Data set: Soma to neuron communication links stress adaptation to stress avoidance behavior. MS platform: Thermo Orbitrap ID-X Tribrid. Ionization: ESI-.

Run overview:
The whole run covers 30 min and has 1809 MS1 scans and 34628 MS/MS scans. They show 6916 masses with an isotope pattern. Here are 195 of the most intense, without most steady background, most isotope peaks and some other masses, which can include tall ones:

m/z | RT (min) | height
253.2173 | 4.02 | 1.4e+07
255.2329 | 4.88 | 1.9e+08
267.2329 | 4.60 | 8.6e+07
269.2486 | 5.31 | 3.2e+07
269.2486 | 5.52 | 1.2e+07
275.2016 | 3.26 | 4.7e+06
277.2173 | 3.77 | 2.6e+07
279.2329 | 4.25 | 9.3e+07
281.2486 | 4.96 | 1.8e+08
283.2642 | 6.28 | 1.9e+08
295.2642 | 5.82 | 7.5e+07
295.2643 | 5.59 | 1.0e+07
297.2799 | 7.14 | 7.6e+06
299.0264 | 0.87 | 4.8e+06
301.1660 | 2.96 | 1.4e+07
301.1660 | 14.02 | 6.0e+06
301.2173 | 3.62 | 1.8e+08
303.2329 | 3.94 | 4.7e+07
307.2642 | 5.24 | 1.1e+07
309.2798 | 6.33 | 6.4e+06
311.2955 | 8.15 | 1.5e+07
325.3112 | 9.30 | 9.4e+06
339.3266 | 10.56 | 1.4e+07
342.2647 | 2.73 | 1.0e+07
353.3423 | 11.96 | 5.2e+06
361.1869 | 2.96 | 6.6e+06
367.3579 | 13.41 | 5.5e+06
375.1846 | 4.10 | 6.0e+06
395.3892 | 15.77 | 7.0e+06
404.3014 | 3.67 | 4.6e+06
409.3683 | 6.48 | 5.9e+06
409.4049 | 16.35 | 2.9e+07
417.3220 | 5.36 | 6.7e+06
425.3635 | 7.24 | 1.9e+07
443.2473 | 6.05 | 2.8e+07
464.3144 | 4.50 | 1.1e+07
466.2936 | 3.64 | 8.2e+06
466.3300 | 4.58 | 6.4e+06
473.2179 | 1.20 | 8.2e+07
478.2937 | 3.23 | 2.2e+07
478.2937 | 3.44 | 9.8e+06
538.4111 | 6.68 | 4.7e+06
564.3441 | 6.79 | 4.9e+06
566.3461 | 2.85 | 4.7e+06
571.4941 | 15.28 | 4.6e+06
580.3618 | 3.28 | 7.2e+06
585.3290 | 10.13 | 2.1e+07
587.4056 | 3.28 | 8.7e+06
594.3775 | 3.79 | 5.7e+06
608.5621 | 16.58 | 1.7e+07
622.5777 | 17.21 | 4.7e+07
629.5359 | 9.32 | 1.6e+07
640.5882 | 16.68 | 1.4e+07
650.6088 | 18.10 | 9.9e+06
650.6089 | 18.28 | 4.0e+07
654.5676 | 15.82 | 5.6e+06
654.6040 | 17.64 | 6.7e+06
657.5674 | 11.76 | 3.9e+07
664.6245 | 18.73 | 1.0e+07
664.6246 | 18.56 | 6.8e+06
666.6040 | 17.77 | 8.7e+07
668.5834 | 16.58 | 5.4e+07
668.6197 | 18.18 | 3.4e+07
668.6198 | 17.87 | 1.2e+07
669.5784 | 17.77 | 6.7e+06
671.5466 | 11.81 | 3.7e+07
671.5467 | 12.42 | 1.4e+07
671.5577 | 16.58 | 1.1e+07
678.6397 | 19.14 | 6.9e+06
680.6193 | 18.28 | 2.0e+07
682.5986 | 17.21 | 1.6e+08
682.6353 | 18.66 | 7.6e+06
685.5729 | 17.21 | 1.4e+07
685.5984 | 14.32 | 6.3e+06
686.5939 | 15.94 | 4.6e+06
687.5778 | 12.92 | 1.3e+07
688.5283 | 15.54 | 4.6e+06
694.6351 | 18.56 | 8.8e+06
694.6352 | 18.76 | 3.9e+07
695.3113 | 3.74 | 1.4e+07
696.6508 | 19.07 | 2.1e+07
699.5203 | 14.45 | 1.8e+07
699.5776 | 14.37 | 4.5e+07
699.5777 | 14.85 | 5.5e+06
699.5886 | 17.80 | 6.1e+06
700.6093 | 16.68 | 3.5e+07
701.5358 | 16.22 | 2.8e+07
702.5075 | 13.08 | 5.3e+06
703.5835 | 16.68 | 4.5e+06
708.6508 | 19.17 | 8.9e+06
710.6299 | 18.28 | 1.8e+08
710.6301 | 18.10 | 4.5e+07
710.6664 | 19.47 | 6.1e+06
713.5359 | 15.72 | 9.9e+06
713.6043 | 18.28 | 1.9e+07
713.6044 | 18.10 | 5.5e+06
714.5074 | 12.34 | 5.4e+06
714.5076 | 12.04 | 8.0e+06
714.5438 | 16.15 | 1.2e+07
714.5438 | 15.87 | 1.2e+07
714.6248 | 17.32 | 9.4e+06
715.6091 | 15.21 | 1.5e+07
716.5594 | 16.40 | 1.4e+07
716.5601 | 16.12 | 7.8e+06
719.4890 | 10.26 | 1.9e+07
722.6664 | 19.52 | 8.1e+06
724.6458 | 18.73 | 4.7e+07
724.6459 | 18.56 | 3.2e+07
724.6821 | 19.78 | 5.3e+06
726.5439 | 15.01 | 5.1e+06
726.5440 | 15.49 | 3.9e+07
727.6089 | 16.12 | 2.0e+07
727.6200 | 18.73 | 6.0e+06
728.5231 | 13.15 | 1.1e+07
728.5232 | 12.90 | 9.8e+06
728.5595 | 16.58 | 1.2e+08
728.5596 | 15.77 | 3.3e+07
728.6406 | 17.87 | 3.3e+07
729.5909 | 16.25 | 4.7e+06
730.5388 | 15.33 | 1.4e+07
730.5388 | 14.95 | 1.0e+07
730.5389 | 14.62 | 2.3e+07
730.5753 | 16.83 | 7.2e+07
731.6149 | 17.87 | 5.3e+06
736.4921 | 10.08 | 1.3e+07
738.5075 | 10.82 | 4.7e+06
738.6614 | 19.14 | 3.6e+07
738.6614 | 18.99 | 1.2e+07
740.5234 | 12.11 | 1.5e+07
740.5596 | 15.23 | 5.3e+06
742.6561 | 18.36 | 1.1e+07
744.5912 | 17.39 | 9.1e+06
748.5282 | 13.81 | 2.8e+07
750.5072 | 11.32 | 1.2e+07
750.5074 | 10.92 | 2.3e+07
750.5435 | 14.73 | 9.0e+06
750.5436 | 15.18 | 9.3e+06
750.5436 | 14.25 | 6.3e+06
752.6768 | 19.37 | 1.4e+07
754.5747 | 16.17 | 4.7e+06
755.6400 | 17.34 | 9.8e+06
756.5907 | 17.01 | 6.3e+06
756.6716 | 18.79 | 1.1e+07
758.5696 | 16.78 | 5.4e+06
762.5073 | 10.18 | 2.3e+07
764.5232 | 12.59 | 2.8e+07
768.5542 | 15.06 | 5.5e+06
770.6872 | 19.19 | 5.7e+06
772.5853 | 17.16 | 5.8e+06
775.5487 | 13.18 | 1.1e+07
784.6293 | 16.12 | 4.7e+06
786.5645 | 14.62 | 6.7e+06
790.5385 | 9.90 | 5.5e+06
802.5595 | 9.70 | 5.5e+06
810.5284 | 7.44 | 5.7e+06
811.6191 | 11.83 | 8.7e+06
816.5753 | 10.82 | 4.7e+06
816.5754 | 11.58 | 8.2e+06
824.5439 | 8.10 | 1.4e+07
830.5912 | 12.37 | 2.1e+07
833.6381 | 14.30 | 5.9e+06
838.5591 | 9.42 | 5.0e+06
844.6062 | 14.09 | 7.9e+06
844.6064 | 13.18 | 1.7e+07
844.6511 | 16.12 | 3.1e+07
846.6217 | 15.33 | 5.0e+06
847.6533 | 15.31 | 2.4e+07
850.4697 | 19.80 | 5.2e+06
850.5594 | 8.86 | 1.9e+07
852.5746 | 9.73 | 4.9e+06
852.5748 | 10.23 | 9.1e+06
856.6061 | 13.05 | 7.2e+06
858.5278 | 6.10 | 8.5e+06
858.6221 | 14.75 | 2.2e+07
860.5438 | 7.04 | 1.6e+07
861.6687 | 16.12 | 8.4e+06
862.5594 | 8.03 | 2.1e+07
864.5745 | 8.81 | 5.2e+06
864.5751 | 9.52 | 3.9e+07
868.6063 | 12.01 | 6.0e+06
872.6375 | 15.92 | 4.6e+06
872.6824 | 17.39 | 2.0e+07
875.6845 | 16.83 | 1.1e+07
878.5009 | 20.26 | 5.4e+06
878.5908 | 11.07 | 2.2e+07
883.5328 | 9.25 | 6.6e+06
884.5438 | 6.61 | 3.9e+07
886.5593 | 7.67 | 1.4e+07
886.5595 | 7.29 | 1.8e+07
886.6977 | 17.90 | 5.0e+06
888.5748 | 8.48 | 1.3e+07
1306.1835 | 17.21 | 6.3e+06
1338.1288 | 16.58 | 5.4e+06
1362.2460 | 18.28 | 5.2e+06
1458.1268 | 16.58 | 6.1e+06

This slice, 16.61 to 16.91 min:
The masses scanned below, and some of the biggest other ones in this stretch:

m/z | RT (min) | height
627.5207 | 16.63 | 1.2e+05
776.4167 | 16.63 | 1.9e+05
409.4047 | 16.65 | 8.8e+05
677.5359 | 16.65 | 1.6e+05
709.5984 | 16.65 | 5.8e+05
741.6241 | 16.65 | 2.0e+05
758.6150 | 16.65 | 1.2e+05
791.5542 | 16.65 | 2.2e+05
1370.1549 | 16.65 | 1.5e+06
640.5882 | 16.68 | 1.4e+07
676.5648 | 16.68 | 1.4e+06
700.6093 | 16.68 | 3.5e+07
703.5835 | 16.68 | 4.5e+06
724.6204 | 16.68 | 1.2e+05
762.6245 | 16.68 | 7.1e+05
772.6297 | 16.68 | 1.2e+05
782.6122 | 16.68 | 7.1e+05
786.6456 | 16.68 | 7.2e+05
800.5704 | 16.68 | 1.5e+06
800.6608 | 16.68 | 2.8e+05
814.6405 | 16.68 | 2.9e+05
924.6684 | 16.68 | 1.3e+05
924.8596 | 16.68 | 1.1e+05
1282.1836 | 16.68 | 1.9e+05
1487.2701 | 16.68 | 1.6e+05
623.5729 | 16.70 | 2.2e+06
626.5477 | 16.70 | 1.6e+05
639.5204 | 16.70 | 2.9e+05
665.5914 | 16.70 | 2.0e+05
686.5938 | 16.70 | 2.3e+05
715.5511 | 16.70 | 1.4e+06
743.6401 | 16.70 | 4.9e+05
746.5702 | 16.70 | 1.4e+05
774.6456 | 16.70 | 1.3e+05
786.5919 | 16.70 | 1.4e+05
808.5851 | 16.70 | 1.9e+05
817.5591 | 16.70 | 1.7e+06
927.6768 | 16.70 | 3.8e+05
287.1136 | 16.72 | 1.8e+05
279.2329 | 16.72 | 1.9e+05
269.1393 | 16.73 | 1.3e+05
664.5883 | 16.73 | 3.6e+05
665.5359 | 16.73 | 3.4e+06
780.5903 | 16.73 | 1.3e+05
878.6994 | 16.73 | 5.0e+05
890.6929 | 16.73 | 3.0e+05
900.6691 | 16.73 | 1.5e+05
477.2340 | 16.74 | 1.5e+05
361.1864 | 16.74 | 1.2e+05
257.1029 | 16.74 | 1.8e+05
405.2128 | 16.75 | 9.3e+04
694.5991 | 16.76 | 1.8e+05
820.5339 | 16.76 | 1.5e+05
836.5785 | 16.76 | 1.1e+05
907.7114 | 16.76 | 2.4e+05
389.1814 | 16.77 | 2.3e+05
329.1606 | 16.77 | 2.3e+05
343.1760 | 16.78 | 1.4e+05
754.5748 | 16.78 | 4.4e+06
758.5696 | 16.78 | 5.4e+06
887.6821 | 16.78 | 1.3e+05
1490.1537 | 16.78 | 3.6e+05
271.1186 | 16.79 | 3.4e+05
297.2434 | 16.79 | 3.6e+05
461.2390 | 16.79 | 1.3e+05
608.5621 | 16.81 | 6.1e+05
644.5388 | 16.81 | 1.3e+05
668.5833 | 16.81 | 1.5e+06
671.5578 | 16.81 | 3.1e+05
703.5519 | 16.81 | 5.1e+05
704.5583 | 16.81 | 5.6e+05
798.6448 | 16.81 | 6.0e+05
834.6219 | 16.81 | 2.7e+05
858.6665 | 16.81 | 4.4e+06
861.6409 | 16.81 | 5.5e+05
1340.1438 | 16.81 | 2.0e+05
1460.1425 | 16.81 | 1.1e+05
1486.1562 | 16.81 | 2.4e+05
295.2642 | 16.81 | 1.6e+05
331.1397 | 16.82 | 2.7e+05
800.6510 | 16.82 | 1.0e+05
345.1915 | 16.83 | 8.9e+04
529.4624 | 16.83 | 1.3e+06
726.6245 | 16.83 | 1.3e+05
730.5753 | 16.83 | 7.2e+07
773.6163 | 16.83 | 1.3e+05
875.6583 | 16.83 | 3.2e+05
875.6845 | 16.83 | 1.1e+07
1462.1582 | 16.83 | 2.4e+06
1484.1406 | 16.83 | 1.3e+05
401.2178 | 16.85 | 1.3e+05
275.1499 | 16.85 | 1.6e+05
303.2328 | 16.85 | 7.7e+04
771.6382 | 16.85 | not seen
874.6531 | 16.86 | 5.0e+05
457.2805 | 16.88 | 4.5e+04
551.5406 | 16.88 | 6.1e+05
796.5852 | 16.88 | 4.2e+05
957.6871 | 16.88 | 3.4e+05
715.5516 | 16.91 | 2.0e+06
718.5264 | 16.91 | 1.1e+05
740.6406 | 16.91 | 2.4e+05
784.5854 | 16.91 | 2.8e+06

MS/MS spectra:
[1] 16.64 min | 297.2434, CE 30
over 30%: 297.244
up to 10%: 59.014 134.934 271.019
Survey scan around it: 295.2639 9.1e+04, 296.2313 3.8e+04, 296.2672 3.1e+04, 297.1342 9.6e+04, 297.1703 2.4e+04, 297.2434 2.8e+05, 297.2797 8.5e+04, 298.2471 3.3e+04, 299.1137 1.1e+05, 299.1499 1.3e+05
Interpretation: Best ion formula, uncertain: C18H33O3-.

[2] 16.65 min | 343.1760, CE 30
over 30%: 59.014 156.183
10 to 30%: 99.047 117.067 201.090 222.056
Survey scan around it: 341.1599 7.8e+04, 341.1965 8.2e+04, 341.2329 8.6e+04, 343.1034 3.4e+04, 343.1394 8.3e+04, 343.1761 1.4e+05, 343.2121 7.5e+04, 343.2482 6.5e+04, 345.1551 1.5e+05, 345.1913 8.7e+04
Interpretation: Best ion formula, uncertain: C17H27O7-. The spectrum may be mixed.

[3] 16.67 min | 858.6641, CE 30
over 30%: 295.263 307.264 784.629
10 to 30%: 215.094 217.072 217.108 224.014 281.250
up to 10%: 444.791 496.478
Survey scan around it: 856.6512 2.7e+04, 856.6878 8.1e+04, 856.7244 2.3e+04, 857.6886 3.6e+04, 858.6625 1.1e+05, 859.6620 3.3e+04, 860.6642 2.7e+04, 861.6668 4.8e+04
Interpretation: Best ion formula, uncertain: C48H92NO11-. A better scan would help confirm this.
Peaks: 217.072: C9H13O6-; 217.108: C10H17O5-; 307.264: C20H35O2-; 784.629: C45H86NO9- (C3H6O2 lost)

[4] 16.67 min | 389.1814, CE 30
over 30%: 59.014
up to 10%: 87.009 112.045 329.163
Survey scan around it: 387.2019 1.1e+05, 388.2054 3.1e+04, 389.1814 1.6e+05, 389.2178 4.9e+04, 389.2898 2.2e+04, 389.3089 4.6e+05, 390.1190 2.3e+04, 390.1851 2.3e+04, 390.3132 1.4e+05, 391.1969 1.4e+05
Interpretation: Ion formula C18H29O9-; adduct and structure open.
Peaks: 59.014: C2H3O2-

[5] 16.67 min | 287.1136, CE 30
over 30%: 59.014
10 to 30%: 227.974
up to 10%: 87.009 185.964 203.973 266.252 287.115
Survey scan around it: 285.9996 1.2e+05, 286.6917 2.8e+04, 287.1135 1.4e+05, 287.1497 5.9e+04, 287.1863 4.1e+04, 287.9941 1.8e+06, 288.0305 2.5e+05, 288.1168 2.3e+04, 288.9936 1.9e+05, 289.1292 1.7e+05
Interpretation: Best ion formula, uncertain: C13H19O7-.
Peaks: 59.014: C2H3O2-; 287.115: precursor

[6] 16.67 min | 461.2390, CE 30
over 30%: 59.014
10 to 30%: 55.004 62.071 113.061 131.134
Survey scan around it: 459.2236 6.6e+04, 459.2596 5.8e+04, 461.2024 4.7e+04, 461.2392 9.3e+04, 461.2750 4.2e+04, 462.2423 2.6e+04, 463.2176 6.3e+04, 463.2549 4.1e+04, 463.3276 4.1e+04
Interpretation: Ion formula C22H37O10-; adduct and structure open. A better scan would help confirm this.
Peaks: 59.014: C2H3O2-; 113.061: C6H9O2-

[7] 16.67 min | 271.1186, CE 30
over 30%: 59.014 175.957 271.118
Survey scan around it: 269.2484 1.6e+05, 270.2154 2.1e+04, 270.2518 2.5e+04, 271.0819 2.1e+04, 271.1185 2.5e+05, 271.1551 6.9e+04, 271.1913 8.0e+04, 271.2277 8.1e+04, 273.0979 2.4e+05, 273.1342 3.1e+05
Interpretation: Ion formula C13H19O6-; adduct and structure open. A better scan would help confirm this.
Peaks: 59.014: C2H3O2-; 271.118: precursor

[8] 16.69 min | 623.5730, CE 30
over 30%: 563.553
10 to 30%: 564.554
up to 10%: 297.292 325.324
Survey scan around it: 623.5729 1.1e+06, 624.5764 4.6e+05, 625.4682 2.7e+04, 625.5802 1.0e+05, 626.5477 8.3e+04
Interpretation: C38H75N2O4-; most likely C36H72N2O2 as [M+CH3COO]-. No structure assigned.
Peaks: 297.292: C18H37N2O-; 563.553: C36H71N2O2- (C2H4O2 lost)
Candidates for C36H72N2O2 [M+CH3COO]-, with the chance of each: 0.12 N-[2-(hexadecanoylamino)ethyl]octadecanamide, CCCCCCCCCCCCCCCCCC(=O)NCCNC(=O)CCCCCCCCCCCCCCC; 0.88 none of these

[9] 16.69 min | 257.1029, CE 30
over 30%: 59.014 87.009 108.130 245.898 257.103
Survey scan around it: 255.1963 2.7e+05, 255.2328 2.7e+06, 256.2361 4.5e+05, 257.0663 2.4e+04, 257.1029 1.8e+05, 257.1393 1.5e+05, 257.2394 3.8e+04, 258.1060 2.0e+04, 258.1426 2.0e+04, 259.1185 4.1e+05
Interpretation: Ion formula C12H17O6-; adduct and structure open.
Peaks: 59.014: C2H3O2- (C10H14O4 lost); 87.009: C3H3O3- (C9H14O3 lost); 257.103: precursor

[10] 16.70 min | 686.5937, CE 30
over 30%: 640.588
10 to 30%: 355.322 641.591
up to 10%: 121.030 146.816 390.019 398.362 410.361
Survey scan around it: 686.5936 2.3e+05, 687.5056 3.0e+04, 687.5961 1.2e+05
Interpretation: Ion formula C40H80NO7-; adduct and structure open.
Peaks: 121.030: C7H5O2-; 355.322: C22H43O3-; 640.588: C39H78NO5- (CH2O2 lost)

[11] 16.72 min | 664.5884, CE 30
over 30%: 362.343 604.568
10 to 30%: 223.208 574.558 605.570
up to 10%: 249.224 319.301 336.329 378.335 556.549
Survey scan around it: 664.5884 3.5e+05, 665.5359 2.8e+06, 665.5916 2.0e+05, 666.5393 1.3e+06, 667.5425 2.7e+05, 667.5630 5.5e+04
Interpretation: C41H78NO5-; most likely C39H75NO3 as [M+CH3COO]-. No structure assigned. Class: Sphingolipids.
Peaks: 319.301: C22H39O-; 362.343: C24H44NO-; 574.558: C38H72NO2- (C3H6O3 lost); 604.568: C39H74NO3- (C2H4O2 lost)

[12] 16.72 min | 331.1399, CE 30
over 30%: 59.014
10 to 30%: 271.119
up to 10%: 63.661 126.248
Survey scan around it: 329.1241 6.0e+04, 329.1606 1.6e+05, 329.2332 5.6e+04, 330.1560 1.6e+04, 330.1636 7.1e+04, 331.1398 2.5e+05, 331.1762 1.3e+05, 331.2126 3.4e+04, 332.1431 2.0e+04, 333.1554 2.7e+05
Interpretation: Ion formula C15H23O8-; adduct and structure open.
Peaks: 59.014: C2H3O2-; 271.119: C13H19O6- (C2H4O2 lost)

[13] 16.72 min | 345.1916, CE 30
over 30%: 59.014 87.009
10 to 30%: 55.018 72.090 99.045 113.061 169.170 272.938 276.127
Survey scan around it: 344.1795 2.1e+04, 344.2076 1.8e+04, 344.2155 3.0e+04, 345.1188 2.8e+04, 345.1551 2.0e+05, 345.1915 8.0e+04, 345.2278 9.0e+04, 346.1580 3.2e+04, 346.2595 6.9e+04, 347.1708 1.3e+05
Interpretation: Best ion formula, uncertain: C17H29O7-. The spectrum may be mixed.
Peaks: 55.018: C3H3O-; 59.014: C2H3O2-; 87.009: C3H3O3-; 99.045: C5H7O2-; 113.061: C6H9O2-

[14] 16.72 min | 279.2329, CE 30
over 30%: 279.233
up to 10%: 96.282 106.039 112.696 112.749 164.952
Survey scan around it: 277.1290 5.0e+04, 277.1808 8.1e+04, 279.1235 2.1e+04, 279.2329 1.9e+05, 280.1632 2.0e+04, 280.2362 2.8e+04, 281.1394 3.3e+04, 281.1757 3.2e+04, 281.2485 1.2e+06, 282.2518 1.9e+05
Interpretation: Best ion formula, uncertain: C18H31O2-. This ion alone may not settle the call.

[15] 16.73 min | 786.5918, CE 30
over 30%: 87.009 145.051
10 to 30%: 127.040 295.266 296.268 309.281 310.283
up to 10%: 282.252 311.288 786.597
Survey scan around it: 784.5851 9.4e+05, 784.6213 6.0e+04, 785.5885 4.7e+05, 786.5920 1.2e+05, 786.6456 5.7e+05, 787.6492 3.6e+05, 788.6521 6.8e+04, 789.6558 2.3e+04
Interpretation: No formula scored well. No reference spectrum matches. The spectrum may be mixed.

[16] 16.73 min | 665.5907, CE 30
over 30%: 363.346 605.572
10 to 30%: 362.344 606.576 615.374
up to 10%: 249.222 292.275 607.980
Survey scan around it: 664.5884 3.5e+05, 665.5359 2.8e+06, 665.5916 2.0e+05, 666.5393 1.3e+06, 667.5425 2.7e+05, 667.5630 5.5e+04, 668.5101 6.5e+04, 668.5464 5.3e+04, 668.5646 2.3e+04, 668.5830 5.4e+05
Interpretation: Ion formula C41H78NO5-; adduct and structure open. What was isolated is the M+1 isotope of that ion. The spectrum may be mixed.

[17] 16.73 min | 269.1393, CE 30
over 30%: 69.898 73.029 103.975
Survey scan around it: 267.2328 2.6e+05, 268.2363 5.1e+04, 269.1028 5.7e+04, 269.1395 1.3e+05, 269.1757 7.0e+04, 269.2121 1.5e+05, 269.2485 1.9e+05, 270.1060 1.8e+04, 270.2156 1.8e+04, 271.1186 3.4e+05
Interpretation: Best ion formula, uncertain: C14H21O5-. A better scan would help confirm this. The spectrum may be mixed.
Peaks: 73.029: C3H5O2- (C11H16O3 lost)

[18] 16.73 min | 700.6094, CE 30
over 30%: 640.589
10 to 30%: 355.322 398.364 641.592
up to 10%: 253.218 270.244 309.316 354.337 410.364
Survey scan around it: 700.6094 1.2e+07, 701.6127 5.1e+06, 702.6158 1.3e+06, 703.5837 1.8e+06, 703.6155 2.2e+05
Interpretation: [M+CH3COO]- of Cer 39:0;O4, C39H79NO5.
Peaks: 355.322: C22H43O3-; 398.364: C24H48NO3-; 410.364: C25H48NO3-; 640.589: C39H78NO5- (C2H4O2 lost)

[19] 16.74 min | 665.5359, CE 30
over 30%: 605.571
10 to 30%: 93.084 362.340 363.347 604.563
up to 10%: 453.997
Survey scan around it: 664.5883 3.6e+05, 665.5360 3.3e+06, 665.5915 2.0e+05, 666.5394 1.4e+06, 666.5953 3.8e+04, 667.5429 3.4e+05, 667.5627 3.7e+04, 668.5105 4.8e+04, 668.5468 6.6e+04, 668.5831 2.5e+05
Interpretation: Likely inorganic or metal-containing ion. A better scan would help confirm this.

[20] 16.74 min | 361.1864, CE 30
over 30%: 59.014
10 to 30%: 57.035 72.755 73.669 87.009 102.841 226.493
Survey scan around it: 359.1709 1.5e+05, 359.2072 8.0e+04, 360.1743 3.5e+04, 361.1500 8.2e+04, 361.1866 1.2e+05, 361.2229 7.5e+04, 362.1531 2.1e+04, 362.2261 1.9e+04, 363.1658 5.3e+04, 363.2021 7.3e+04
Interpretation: Ion formula C17H29O8-; adduct and structure open. The spectrum may be mixed.
Peaks: 57.035: C3H5O-; 59.014: C2H3O2-; 87.009: C3H3O3-

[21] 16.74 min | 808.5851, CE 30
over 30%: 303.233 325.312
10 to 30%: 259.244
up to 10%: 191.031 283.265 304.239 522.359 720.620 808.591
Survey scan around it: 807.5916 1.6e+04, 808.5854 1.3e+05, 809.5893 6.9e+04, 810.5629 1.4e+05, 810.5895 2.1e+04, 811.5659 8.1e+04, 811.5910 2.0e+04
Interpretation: C46H83NO8P-; most likely C46H84NO8P as [M-H]-. No structure assigned.
Peaks: 259.244: C19H31-; 283.265: C18H35O2-; 303.233: C20H31O2-; 325.312: C21H41O2-; 808.591: precursor

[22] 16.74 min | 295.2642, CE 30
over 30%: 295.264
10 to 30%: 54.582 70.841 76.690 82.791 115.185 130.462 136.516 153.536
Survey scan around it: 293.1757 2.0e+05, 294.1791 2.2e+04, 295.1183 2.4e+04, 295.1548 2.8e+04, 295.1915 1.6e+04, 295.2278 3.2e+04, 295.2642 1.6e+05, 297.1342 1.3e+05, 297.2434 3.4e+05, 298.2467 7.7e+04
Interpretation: Ion formula C19H35O2-; adduct and structure open. Possibly formed in the source.

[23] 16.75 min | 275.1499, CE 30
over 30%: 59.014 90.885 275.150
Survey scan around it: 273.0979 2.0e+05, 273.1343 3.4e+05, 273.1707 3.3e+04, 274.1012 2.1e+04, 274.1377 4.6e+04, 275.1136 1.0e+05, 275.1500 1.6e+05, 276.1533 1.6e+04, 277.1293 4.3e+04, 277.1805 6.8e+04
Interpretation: Ion formula C13H23O6-; adduct and structure open. A better scan would help confirm this.
Peaks: 59.014: C2H3O2-; 275.150: precursor

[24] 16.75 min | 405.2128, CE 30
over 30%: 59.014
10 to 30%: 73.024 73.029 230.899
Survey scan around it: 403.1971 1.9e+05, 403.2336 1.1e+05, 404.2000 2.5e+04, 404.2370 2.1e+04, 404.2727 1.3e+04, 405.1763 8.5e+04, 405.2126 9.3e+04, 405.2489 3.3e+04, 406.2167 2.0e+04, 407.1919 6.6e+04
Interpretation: Ion formula C19H33O9-; adduct and structure open.
Peaks: 59.014: C2H3O2-; 73.029: C3H5O2-

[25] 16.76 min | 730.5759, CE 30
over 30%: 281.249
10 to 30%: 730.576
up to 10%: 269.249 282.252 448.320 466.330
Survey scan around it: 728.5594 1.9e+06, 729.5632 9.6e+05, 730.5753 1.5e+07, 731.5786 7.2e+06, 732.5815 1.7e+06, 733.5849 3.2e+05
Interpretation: Ion formula C41H81NO7P-; adduct and structure open.
Peaks: 269.249: C17H33O2-; 281.249: C18H33O2-; 466.330: C23H49NO6P-; 730.576: precursor

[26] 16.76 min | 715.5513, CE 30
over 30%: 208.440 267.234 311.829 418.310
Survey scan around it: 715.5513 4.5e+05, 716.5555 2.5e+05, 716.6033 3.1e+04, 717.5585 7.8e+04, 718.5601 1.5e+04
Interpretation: Best ion formula, uncertain: C44H75O7-. A better scan would help confirm this.

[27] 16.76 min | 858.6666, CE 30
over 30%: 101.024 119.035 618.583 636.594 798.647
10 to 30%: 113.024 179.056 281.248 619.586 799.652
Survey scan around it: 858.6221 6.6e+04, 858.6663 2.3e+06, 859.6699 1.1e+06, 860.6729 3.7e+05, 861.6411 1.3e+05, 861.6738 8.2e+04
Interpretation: C48H92NO11-; most likely C46H89NO9 as [M+CH3COO]-. No structure assigned. Class: Fatty Acyls.
Peaks: 101.024: C4H5O3-; 113.024: C5H5O3-; 119.035: C4H7O4-; 179.056: C6H11O6-; 281.248: C18H33O2-; 618.583: C40H76NO3-; 636.594: C40H78NO4-; 798.647: C46H88NO9- (C2H4O2 lost)

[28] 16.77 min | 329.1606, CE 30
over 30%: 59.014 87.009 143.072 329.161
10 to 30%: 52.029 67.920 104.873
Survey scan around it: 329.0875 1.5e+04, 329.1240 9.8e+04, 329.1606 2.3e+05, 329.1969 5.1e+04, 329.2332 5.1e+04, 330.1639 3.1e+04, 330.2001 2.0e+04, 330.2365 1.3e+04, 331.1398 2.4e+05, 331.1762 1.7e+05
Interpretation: Ion formula C16H25O7-; adduct and structure open. A better scan would help confirm this.
Peaks: 59.014: C2H3O2-; 87.009: C3H3O3-; 143.072: C7H11O3- (C9H14O4 lost); 329.161: precursor

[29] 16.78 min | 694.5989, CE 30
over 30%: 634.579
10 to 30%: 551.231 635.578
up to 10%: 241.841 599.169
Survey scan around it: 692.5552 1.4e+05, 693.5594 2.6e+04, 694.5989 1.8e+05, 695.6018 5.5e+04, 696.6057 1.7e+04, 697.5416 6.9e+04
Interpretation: Tentatively the lipid Cer 40:2;O3 (C40H77NO4, [M+CH3COO]-).
Peaks: 634.579: C40H76NO4- (C2H4O2 lost)

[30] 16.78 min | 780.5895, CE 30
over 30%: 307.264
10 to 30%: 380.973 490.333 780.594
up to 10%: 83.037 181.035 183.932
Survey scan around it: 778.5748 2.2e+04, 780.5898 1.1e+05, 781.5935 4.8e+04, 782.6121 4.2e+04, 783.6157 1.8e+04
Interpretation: Best ion formula, uncertain: C45H83NO7P-.
Peaks: 307.264: C20H35O2-; 780.594: precursor

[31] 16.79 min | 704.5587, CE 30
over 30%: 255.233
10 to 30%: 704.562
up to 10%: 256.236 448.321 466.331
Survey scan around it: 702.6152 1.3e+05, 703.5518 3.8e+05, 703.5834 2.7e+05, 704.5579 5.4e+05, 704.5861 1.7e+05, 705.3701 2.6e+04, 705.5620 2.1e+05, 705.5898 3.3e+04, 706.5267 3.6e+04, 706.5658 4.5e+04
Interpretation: C39H79NO7P-; most likely C39H80NO7P as [M-H]-. No structure assigned.
Peaks: 255.233: C16H31O2-; 466.331: C23H49NO6P-; 704.562: precursor

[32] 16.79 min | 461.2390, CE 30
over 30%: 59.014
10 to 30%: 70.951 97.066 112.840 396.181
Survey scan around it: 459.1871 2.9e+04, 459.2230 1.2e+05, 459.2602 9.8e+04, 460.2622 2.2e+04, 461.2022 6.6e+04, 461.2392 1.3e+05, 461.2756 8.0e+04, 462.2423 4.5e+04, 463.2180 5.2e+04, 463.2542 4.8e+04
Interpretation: Best ion formula, uncertain: C22H37O10-. The spectrum may be mixed.
Peaks: 59.014: C2H3O2-; 97.066: C6H9O-

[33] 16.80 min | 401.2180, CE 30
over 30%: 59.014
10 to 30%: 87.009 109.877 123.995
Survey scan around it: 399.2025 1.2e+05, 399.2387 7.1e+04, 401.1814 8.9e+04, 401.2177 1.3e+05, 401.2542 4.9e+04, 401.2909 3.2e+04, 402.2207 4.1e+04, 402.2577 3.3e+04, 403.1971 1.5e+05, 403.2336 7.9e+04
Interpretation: Best ion formula, uncertain: C20H33O8-. The spectrum may be mixed.
Peaks: 59.014: C2H3O2-; 87.009: C3H3O3-

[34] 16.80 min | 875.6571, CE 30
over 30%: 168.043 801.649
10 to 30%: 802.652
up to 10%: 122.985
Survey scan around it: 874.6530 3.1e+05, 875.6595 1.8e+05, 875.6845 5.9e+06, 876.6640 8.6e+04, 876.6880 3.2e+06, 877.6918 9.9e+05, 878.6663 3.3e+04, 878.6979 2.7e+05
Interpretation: Ion formula C48H93NO10P-; adduct and structure open. What was isolated is the M+1 isotope of that ion. The spectrum may be mixed.

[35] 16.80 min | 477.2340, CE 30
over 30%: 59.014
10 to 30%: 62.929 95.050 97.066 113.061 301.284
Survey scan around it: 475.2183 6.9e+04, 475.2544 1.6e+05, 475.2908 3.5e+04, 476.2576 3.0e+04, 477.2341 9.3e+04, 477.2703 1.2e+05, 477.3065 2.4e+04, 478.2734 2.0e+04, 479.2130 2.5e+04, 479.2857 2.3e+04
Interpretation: Best ion formula, uncertain: C22H37O11-. The spectrum may be mixed.
Peaks: 59.014: C2H3O2-; 95.050: C6H7O-; 97.066: C6H9O-; 113.061: C6H9O2-

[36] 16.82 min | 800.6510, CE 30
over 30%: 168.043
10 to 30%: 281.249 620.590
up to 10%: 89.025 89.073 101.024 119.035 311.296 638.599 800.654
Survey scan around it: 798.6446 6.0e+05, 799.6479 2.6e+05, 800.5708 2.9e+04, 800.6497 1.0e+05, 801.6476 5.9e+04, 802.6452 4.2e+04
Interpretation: Neutral losses: C6H12O6 to 620.590. No formula scored well. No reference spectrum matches.

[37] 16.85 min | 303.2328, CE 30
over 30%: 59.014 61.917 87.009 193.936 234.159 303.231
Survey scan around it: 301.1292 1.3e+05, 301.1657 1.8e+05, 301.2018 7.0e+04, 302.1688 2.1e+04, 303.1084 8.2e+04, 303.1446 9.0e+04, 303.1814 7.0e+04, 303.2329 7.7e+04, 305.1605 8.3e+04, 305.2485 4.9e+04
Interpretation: Best ion formula, uncertain: C20H31O2-. A better scan would help confirm this. The spectrum may be mixed.

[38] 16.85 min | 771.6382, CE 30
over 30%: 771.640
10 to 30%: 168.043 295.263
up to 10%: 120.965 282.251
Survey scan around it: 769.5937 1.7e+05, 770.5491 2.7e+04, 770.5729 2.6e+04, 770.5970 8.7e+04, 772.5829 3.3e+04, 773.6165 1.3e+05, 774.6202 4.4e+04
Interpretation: Likely the lipid SM 39:1;O2 (C44H89N2O6P, [M-H]-).

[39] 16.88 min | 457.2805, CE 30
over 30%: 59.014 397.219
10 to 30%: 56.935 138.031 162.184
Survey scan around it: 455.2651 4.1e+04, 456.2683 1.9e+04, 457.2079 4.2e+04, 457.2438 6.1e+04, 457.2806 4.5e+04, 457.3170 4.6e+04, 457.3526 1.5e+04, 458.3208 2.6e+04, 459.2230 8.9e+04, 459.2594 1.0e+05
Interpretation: No formula scored well. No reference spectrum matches. The spectrum may be mixed.

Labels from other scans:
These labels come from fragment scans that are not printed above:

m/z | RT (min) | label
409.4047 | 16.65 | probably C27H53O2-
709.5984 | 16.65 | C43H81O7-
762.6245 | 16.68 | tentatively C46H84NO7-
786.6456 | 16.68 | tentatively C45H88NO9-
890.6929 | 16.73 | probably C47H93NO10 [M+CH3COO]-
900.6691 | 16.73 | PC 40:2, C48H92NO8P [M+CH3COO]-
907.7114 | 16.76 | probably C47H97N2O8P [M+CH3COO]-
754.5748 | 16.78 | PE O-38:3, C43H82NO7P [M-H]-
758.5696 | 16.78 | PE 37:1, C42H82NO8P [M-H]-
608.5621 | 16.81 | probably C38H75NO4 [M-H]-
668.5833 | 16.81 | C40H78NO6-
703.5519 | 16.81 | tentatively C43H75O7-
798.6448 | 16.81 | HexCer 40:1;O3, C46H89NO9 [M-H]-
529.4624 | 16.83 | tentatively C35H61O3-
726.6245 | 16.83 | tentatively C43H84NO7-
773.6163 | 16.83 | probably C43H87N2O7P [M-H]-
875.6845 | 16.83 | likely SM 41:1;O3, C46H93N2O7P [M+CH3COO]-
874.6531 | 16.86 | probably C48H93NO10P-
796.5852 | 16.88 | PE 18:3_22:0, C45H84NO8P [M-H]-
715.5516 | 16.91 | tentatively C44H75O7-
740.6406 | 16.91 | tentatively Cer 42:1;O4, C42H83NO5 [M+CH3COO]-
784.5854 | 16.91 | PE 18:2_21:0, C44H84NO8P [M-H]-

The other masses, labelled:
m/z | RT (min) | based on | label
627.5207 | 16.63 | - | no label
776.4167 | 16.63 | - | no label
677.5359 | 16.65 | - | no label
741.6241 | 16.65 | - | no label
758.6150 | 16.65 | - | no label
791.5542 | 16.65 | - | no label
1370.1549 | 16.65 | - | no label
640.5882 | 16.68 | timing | probably [M-H]- of the molecule that gives 700.6093 (Cer 39:0;O4)
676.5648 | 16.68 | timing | probably [M+Cl]- of the molecule that gives 700.6093 (Cer 39:0;O4)
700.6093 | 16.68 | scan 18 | Cer 39:0;O4, C39H79NO5 [M+CH3COO]-
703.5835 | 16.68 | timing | probably [M+NO3]- of the molecule that gives 700.6093 (Cer 39:0;O4)
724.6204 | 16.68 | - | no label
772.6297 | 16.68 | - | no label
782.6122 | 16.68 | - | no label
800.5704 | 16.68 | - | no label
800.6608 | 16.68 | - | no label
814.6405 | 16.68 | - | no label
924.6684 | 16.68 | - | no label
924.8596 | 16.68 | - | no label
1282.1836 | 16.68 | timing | probably [2M-H]- of the molecule that gives 700.6093 (Cer 39:0;O4)
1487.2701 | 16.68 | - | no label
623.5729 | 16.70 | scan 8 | probably C36H72N2O2 [M+CH3COO]-
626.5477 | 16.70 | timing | probably [M+NO3]- of the molecule that gives 623.5729 (C36H72N2O2)
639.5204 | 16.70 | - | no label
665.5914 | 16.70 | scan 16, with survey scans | probably an isotope peak of 664.5883
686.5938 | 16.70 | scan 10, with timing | probably [M+HCOO]- of the molecule that gives 700.6093 (Cer 39:0;O4)
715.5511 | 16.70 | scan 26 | tentatively C44H75O7-
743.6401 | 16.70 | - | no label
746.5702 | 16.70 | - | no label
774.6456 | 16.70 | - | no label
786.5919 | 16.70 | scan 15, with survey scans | probably an isotope peak of 784.5852
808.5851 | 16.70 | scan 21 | probably C46H84NO8P [M-H]-
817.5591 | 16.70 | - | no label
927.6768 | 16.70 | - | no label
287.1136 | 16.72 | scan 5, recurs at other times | tentatively C13H19O7- (perhaps background, or a peak's tail)
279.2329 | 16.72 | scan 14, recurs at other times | tentatively C18H31O2- (perhaps background, or a peak's tail)
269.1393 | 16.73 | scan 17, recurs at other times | tentatively C14H21O5- (the spectrum may be mixed) (perhaps background, or a peak's tail)
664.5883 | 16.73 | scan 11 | probably C39H75NO3 [M+CH3COO]-
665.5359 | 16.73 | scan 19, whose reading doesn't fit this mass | no label
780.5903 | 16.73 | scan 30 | tentatively C45H83NO7P-
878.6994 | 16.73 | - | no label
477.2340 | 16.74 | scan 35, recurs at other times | tentatively C22H37O11- (the spectrum may be mixed) (perhaps background, or a peak's tail)
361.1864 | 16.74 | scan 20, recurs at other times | C17H29O8- (the spectrum may be mixed) (perhaps background, or a peak's tail)
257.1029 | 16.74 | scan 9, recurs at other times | C12H17O6- (perhaps background, or a peak's tail)
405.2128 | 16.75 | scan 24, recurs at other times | C19H33O9- (perhaps background, or a peak's tail)
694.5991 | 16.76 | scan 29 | tentatively Cer 40:2;O3, C40H77NO4 [M+CH3COO]-
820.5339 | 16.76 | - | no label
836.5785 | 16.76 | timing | probably [M-H+CH3COONa]- of the molecule that gives 754.5748 (PE O-38:3)
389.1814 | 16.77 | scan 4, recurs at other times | C18H29O9- (perhaps background, or a peak's tail)
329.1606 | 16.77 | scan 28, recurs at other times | probably C16H25O7- (perhaps background, or a peak's tail)
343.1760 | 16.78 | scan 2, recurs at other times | tentatively C17H27O7- (the spectrum may be mixed) (perhaps background, or a peak's tail)
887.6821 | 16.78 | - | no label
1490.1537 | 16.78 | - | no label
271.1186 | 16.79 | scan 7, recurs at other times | probably C13H19O6- (perhaps background, or a peak's tail)
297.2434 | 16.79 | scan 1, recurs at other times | tentatively C18H33O3- (perhaps background, or a peak's tail)
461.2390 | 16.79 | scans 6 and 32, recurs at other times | probably C22H37O10- (perhaps background, or a peak's tail)
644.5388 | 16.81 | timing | probably [M+Cl]- of the molecule that gives 608.5621 (C38H75NO4)
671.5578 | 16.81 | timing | probably [M+NO3]- of the molecule that gives 608.5621 (C38H75NO4)
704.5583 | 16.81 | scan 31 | probably C39H80NO7P [M-H]-
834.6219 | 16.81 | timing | probably [M+Cl]- of the molecule that gives 798.6448 (HexCer 40:1;O3)
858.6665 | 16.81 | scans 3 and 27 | probably C46H89NO9 [M+CH3COO]-
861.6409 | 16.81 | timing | probably [M+NO3]- of the molecule that gives 798.6448 (HexCer 40:1;O3)
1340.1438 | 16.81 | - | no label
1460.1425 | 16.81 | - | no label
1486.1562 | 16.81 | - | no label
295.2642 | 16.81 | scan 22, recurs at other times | probably C19H35O2- (perhaps background, or a peak's tail)
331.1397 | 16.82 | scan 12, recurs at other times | C15H23O8- (perhaps background, or a peak's tail)
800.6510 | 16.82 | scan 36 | no label
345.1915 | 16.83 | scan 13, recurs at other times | tentatively C17H29O7- (the spectrum may be mixed) (perhaps background, or a peak's tail)
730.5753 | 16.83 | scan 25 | C41H81NO7P-, which with 1462.1582 and 1484.1406 fits [M-H]- of C41H82NO7P
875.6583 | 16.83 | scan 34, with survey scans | probably an isotope peak of 874.6531
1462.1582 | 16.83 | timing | probably [2M-H]- of the molecule that gives 730.5753 (C41H82NO7P)
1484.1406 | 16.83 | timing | probably [2M+Na-2H]- of the molecule that gives 730.5753 (C41H82NO7P)
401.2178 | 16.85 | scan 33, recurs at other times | tentatively C20H33O8- (the spectrum may be mixed) (perhaps background, or a peak's tail)
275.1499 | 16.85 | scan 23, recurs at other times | probably C13H23O6- (perhaps background, or a peak's tail)
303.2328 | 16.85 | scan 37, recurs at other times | tentatively C20H31O2- (the spectrum may be mixed) (perhaps background, or a peak's tail)
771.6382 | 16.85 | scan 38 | likely SM 39:1;O2, C44H89N2O6P [M-H]- (not in the survey scan, so doubtful)
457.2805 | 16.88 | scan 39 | no label
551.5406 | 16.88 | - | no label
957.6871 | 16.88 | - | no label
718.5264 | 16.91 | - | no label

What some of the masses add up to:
- At 16.68 min, 6 masses probably come from one molecule, Cer 39:0;O4 (C39H79NO5): 700.6093 [M+CH3COO]-, 640.5882 [M-H]-, 686.5938 [M+HCOO]-, 676.5648 [M+Cl]-, 703.5835 [M+NO3]- and 1282.1836 [2M-H]-.
- At 16.70 min, 2 masses probably come from one molecule, C36H72N2O2: 623.5729 [M+CH3COO]- and 626.5477 [M+NO3]-.
- At 16.78 min, 2 masses probably come from one molecule, PE O-38:3 (C43H82NO7P): 754.5748 [M-H]- and 836.5785 [M-H+CH3COONa]-.
- At 16.81 min, 3 masses probably come from one molecule, HexCer 40:1;O3 (C46H89NO9): 798.6448 [M-H]-, 834.6219 [M+Cl]- and 861.6409 [M+NO3]-.
- At 16.81 min, 3 masses probably come from one molecule, C38H75NO4: 608.5621 [M-H]-, 644.5388 [M+Cl]- and 671.5578 [M+NO3]-.
- At 16.83 min, 3 masses probably come from one molecule, C41H82NO7P: 730.5753 [M-H]-, 1462.1582 [2M-H]- and 1484.1406 [2M+Na-2H]-.